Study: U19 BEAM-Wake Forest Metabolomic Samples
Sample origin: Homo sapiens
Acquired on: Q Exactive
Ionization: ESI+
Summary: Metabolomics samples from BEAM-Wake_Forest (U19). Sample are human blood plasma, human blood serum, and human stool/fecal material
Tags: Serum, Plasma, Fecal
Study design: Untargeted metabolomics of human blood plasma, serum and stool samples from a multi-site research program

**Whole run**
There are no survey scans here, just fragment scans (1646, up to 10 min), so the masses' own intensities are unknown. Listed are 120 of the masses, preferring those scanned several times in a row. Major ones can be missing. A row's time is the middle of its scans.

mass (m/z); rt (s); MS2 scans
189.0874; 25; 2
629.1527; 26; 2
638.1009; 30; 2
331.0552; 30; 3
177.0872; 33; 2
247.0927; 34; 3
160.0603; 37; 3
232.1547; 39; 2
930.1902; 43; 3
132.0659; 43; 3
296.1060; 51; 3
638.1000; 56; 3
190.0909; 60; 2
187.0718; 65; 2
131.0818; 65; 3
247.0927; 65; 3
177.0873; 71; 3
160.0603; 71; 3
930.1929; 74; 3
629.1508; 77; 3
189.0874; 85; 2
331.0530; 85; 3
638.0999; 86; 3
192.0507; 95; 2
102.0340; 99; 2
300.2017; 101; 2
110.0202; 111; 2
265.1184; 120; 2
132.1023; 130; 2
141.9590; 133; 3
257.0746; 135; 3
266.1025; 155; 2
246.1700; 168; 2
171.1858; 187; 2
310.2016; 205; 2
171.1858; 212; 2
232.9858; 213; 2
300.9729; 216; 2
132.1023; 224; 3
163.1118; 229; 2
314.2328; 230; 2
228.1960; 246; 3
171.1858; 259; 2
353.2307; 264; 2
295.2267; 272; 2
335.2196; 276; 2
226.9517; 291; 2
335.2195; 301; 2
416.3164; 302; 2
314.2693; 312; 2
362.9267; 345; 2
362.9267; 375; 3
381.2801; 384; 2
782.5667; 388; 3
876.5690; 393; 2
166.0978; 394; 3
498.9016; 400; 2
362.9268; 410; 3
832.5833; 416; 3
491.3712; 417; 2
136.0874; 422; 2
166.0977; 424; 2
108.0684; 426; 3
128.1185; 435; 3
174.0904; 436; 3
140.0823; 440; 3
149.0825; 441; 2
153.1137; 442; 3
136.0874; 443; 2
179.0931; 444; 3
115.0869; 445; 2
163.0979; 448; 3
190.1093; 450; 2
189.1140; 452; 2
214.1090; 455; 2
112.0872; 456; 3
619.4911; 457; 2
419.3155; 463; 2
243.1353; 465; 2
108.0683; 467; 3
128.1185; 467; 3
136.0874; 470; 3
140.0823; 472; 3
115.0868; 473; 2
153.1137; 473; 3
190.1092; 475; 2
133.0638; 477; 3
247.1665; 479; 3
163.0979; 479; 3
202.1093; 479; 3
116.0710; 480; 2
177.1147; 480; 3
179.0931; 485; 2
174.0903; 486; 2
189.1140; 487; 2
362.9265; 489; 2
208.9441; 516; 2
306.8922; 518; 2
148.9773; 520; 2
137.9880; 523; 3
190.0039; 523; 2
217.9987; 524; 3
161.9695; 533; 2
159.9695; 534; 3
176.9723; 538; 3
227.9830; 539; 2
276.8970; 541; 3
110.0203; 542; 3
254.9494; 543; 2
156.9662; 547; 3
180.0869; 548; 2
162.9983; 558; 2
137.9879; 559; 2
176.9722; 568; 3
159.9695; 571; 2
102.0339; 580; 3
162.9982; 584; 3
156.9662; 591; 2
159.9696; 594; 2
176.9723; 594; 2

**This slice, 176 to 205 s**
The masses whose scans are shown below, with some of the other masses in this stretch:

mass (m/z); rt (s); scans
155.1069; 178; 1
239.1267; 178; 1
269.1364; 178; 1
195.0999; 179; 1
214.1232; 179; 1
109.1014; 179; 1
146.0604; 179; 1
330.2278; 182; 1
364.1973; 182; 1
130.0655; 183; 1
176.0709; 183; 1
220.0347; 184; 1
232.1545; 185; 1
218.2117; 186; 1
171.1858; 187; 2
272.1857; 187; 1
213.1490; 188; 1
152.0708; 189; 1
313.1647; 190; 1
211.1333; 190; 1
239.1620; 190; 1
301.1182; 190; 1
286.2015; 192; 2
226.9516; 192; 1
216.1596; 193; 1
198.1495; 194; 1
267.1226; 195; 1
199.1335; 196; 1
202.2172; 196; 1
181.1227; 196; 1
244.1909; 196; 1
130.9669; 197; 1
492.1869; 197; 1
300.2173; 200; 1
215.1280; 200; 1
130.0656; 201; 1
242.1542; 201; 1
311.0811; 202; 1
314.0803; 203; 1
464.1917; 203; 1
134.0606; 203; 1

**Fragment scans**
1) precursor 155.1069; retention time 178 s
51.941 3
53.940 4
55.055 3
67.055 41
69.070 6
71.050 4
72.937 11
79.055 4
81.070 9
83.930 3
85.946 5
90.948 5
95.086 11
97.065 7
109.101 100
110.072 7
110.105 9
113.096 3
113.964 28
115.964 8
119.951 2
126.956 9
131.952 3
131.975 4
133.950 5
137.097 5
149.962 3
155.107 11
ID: C9H15O2+; most likely C9H14O2 as [M+H]+. No structure assigned. (p = 0.86).
Fragment ions: 155.107 precursor | 137.097 C9H13O+ loss of H2O | 109.101 C8H13+ loss of CH2O2 | 97.065 C6H9O+ loss of C3H6O | 95.086 C7H11+ loss of C2H4O2 | 81.070 C6H9+ loss of C3H6O2 | 69.070 C5H9+ loss of C4H6O2 | 67.055 C5H7+ loss of C4H8O2

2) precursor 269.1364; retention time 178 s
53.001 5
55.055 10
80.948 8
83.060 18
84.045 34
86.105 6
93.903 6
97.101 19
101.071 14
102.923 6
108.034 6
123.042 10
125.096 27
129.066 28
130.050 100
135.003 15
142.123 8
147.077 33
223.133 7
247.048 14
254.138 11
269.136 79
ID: The ion is C12H22NaO5+. Another ion of the same compound would help confirm this. Much of the strong signal is not assigned to this ion.

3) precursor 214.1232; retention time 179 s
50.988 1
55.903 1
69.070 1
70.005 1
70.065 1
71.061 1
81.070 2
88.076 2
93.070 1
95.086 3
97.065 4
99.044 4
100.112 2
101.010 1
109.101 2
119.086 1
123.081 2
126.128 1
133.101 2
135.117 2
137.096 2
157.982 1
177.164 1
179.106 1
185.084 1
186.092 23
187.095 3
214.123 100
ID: Tentative composition C14H16NO+. (p = 0.66).
Fragment ions: 214.123 precursor | 186.092 C12H12NO+ loss of C2H4 | 137.096 C9H13O+ loss of C5H3N | 133.101 C10H13+ loss of C4H3NO | 123.081 C8H11O+ loss of C6H5N | 119.086 C9H11+ loss of C5H5NO | 109.101 C8H13+ | 97.065 C6H9O+ | 95.086 C7H11+ | 93.070 C7H9+ | 88.076 C4H10NO+ | 81.070 C6H9+ | 69.070 C5H9+

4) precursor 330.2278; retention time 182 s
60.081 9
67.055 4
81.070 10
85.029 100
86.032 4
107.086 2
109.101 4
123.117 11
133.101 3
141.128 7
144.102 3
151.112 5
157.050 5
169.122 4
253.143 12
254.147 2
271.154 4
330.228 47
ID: CAR 10:1;O, C17H31NO5, [M+H]+; acylcarnitine by its class-specific fragments.
Fragment ions: 330.228 precursor | 253.143 C14H21O4+ | 157.050 C7H9O4+ | 151.112 C10H15O+ | 141.128 C9H17O+ | 123.117 C9H15+ | 85.029 C4H5O2+ | 81.070 C6H9+ | 67.055 C5H7+ | 60.081 C3H10N+

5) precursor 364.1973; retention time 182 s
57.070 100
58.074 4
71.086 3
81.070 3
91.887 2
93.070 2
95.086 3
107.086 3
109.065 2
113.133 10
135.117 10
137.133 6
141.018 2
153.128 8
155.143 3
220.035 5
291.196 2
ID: C16H30NO8+; most likely C16H26O8 as [M+NH4]+. No structure assigned. This scan alone may not settle the call. (p = 0.89).
Fragment ions: 153.128 C10H17O+ | 137.133 C10H17+ | 135.117 C10H15+ | 113.133 C8H17+ | 57.070 C4H9+

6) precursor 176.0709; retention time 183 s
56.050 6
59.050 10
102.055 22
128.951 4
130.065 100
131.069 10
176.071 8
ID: [M+H]+ of C10H9NO2, probably Indole-3-acetic acid, O=C(O)Cc1c[nH]c2ccccc12. (p = 0.73).
Fragment ions: 176.071 precursor | 130.065 C9H8N+ indolylmethyl (quinolinium) | 56.050 C3H6N+
Candidates for C10H9NO2 [M+H]+, with the chance of each: Indole-3-acetic acid, O=C(O)Cc1c[nH]c2ccccc12: 73% | something else: 27%

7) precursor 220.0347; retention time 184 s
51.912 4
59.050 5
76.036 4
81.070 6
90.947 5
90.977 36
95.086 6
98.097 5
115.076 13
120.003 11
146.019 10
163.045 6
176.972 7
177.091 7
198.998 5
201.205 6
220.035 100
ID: Appears at about the same time as scan 6, and together they fit one molecule, C10H9NO2, as [M+H]+ there and [M+2Na-H]+ here. From this scan alone: Unknown.

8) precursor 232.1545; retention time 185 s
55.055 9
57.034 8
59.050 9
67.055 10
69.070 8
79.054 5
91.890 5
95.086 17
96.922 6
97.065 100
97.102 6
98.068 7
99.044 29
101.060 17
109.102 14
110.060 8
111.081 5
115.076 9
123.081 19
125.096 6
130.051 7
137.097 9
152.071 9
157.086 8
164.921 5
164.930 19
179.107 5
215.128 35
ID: The ion is C11H22NO4+. (p = 1.00).
Fragment ions: 215.128 C11H19O4+ loss of NH3 | 179.107 C11H15O2+ loss of 2 H2O + NH3 | 157.086 C8H13O3+ loss of C3H9NO | 152.071 C8H10NO2+ | 137.097 C9H13O+ | 125.096 C8H13O+ | 123.081 C8H11O+ | 115.076 C6H11O2+ | 111.081 C7H11O+ | 109.102 C8H13+ | 101.060 C5H9O2+ | 99.044 C5H7O2+ | 97.102 C7H13+ | 97.065 C6H9O+ | 95.086 C7H11+ | 79.054 C6H7+ | 69.070 C5H9+ | 67.055 C5H7+ | 59.050 C3H7O+ | 57.034 C3H5O+ | 55.055 C4H7+

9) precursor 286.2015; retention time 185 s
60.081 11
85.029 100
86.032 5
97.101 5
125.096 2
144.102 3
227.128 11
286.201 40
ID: The ion is C15H28NO4+. (p = 1.00).
Fragment ions: 286.201 precursor | 227.128 C12H19O4+ loss of C3H9N | 97.101 C7H13+ | 85.029 C4H5O2+ | 60.081 C3H10N+

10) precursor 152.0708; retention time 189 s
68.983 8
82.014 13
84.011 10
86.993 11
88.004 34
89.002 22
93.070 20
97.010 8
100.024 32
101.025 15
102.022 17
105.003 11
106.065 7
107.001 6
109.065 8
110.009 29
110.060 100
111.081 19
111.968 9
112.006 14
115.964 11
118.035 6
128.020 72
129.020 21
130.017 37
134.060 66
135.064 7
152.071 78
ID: C8H10NO2+; most likely C8H9NO2 as [M+H]+. No structure assigned. Much of the strong signal is not assigned to this ion.

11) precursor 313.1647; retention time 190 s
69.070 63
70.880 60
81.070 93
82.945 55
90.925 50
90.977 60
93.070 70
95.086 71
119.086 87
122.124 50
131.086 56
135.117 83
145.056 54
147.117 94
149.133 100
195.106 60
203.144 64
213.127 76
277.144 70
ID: The ion is C16H25O6+. (p = 0.94).
Fragment ions: 277.144 C16H21O4+ loss of 2 H2O | 213.127 C15H17O+ | 203.144 C14H19O+ | 149.133 C11H17+ | 147.117 C11H15+ | 135.117 C10H15+ | 131.086 C10H11+ | 119.086 C9H11+ | 95.086 C7H11+ | 93.070 C7H9+ | 81.070 C6H9+ | 69.070 C5H9+

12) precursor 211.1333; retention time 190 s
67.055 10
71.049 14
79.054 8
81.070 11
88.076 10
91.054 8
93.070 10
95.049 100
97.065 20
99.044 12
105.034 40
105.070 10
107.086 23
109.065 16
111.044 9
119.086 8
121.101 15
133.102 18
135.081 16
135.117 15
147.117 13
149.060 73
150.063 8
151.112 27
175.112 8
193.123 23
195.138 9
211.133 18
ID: The ion is C12H19O3+. (p = 1.00).
Fragment ions: 211.133 precursor | 193.123 C12H17O2+ loss of H2O | 175.112 C12H15O+ loss of 2 H2O | 151.112 C10H15O+ loss of C2H4O2 | 149.060 C9H9O2+ | 147.117 C11H15+ loss of CH2O2 + H2O | 135.117 C10H15+ loss of C2H4O3 | 135.081 C9H11O+ loss of C3H8O2 | 133.102 C10H13+ loss of C2H6O3 | 121.101 C9H13+ loss of C3H6O3 | 119.086 C9H11+ loss of C3H8O3 | 111.044 C6H7O2+ | 109.065 C7H9O+ | 107.086 C8H11+ | 105.070 C8H9+ | 105.034 C7H5O+ | 99.044 C5H7O2+ | 97.065 C6H9O+ | 95.049 C6H7O+ | 93.070 C7H9+ | 91.054 C7H7+ | 81.070 C6H9+ | 79.054 C6H7+ | 71.049 C4H7O+ | 67.055 C5H7+

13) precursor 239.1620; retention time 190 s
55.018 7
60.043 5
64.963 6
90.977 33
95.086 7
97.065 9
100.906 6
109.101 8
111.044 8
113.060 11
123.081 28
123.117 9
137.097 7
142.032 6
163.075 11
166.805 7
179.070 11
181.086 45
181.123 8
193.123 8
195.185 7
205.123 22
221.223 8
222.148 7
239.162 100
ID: Unknown.

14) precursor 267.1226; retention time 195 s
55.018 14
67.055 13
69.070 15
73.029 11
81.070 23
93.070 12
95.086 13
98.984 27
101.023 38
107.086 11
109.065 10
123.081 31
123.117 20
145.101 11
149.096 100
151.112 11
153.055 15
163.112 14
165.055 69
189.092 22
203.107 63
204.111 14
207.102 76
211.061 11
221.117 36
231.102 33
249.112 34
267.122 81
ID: Tentative composition C14H19O5+. (p = 0.79).
Fragment ions: 267.122 precursor | 249.112 C14H17O4+ loss of H2O | 231.102 C14H15O3+ loss of 2 H2O | 221.117 C13H17O3+ loss of CH2O2 | 211.061 C10H11O5+ loss of C4H8 | 207.102 C12H15O3+ loss of C2H4O2 | 203.107 C13H15O2+ loss of CH2O2 + H2O | 189.092 C12H13O2+ loss of C2H6O3 | 165.055 C9H9O3+ | 163.112 C11H15O+ | 153.055 C8H9O3+ | 151.112 C10H15O+ | 149.096 C10H13O+ | 145.101 C11H13+ | 123.117 C9H15+ | 123.081 C8H11O+ | 109.065 C7H9O+ | 107.086 C8H11+ | 101.023 C4H5O3+ | 95.086 C7H11+ | 93.070 C7H9+ | 81.070 C6H9+ | 73.029 C3H5O2+ | 69.070 C5H9+ | 67.055 C5H7+ | 55.018 C3H3O+

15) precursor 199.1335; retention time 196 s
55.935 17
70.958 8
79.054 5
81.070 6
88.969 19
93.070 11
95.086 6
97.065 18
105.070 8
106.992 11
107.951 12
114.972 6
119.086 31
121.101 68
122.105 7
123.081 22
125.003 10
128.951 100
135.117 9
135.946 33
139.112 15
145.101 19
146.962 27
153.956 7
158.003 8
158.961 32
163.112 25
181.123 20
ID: Tentative composition C11H19O3+. This spectrum alone may not be enough to confirm it. Much of the strong signal is not assigned to this ion.

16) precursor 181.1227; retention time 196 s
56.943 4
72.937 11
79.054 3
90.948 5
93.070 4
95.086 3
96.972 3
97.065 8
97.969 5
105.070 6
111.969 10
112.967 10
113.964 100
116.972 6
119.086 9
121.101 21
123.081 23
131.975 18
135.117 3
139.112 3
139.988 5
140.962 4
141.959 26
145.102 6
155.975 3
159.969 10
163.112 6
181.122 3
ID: The ion is C11H17O2+. This scan alone may not settle the call. Much of the strong signal is not assigned to this ion.

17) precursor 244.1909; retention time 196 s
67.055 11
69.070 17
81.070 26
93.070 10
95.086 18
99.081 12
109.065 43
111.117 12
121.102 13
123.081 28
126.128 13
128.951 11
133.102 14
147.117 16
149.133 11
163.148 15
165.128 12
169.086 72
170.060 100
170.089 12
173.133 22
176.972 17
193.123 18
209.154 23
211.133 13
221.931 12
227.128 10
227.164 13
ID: C13H26NO3+; most likely C13H22O3 as [M+NH4]+. No structure assigned. (p = 0.90).
Fragment ions: 227.164 C13H23O3+ loss of NH3 | 209.154 C13H21O2+ loss of H2O + NH3 | 173.133 C13H17+ | 165.128 C11H17O+ | 163.148 C12H19+ | 149.133 C11H17+ | 147.117 C11H15+ | 133.102 C10H13+ | 123.081 C8H11O+ | 121.102 C9H13+ | 111.117 C8H15+ | 109.065 C7H9O+ | 99.081 C6H11O+ | 95.086 C7H11+ | 93.070 C7H9+ | 81.070 C6H9+ | 69.070 C5H9+ | 67.055 C5H7+

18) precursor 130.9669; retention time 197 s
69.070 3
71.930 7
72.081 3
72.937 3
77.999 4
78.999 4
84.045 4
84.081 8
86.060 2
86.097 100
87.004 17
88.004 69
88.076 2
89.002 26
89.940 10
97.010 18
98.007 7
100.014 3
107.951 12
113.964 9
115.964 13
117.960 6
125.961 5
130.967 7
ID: No annotation.

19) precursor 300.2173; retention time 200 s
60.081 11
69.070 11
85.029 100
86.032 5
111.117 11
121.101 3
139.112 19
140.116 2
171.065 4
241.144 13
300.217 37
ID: Lipid: CAR 9:1 (C16H29NO4, [M+H]+).
Fragment ions: 300.217 precursor | 241.144 C13H21O4+ loss of C3H9N | 139.112 C9H15O+ | 111.117 C8H15+ | 85.029 C4H5O2+ | 69.070 C5H9+ | 60.081 C3H10N+

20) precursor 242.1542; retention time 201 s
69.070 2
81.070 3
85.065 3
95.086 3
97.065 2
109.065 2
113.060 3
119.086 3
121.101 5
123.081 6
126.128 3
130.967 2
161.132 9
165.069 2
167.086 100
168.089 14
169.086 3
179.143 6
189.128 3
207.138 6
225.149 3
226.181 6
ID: The ion is C16H20NO+. (p = 1.00).
Fragment ions: 167.086 C13H11+ loss of C3H9NO | 161.132 C12H17+ loss of C4H3NO | 123.081 C8H11O+ | 121.101 C9H13+

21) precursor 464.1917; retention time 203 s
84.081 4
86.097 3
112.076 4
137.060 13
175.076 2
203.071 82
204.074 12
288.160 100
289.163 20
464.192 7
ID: C23H30NO9+; most likely C23H29NO9 as [M+H]+. No structure assigned. (p = 0.98).
Fragment ions: 464.192 precursor | 288.160 C17H22NO3+ | 203.071 C12H11O3+ | 137.060 C8H9O2+ | 112.076 C6H10NO+ | 84.081 C5H10N+
Candidates for C23H29NO9 [M+H]+, with the chance of each: COc1cc(C=CC=CC(=O)N2CCCCC2)ccc1OC1OC(C(=O)O)C(O)C(O)C1O (in silico): 21% | COc1ccc(C=CC=CC(=O)N2CCCCC2)cc1OC1OC(C(=O)O)C(O)C(O)C1O (in silico): 3% | something else: 76%

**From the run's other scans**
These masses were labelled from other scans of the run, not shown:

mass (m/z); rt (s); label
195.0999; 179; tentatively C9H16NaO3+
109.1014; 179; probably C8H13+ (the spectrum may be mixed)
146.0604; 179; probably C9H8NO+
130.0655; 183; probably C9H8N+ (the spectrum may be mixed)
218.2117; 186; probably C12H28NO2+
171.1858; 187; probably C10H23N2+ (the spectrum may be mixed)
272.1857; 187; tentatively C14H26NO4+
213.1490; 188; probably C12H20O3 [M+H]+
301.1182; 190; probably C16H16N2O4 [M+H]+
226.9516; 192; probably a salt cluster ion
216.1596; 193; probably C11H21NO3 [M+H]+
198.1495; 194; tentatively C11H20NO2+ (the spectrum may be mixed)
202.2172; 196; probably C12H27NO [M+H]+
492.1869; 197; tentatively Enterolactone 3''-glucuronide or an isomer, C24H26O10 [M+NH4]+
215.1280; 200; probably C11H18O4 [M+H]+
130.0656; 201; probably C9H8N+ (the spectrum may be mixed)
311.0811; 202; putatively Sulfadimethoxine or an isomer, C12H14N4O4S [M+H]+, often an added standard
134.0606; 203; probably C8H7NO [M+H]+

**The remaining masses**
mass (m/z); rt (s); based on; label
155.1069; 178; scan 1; probably C9H14O2 [M+H]+
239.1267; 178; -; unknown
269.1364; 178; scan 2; probably C12H22NaO5+ (the spectrum may be mixed)
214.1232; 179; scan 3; tentatively C14H16NO+
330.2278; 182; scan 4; CAR 10:1;O, C17H31NO5 [M+H]+
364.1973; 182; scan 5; probably C16H26O8 [M+NH4]+
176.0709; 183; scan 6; likely Indole-3-acetic acid, C10H9NO2 [M+H]+
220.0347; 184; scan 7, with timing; probably [M+2Na-H]+ of the molecule that gives 176.0709 (likely Indole-3-acetic acid)
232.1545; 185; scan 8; C11H22NO4+
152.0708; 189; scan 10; probably C8H9NO2 [M+H]+ (the spectrum may be mixed)
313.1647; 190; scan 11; C16H25O6+
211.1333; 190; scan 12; C12H19O3+
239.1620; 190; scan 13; unknown
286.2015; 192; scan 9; C15H28NO4+
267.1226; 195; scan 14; tentatively C14H19O5+
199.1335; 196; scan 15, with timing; probably [M+H-NH3]+ of the molecule that gives 216.1596 (C11H21NO3)
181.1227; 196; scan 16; probably C11H17O2+ (the spectrum may be mixed)
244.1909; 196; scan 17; probably C13H22O3 [M+NH4]+
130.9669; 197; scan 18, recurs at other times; unknown (perhaps background, or a peak's tail)
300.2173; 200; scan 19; CAR 9:1, C16H29NO4 [M+H]+
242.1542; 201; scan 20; C16H20NO+
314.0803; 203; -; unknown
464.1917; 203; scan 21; probably C23H29NO9 [M+H]+

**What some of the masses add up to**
- At 183 s, 2 masses probably come from one molecule, likely Indole-3-acetic acid (C10H9NO2): 176.0709 [M+H]+ and 220.0347 [M+2Na-H]+.
- At 193 s, 2 masses probably come from one molecule, C11H21NO3: 216.1596 [M+H]+ and 199.1335 [M+H-NH3]+.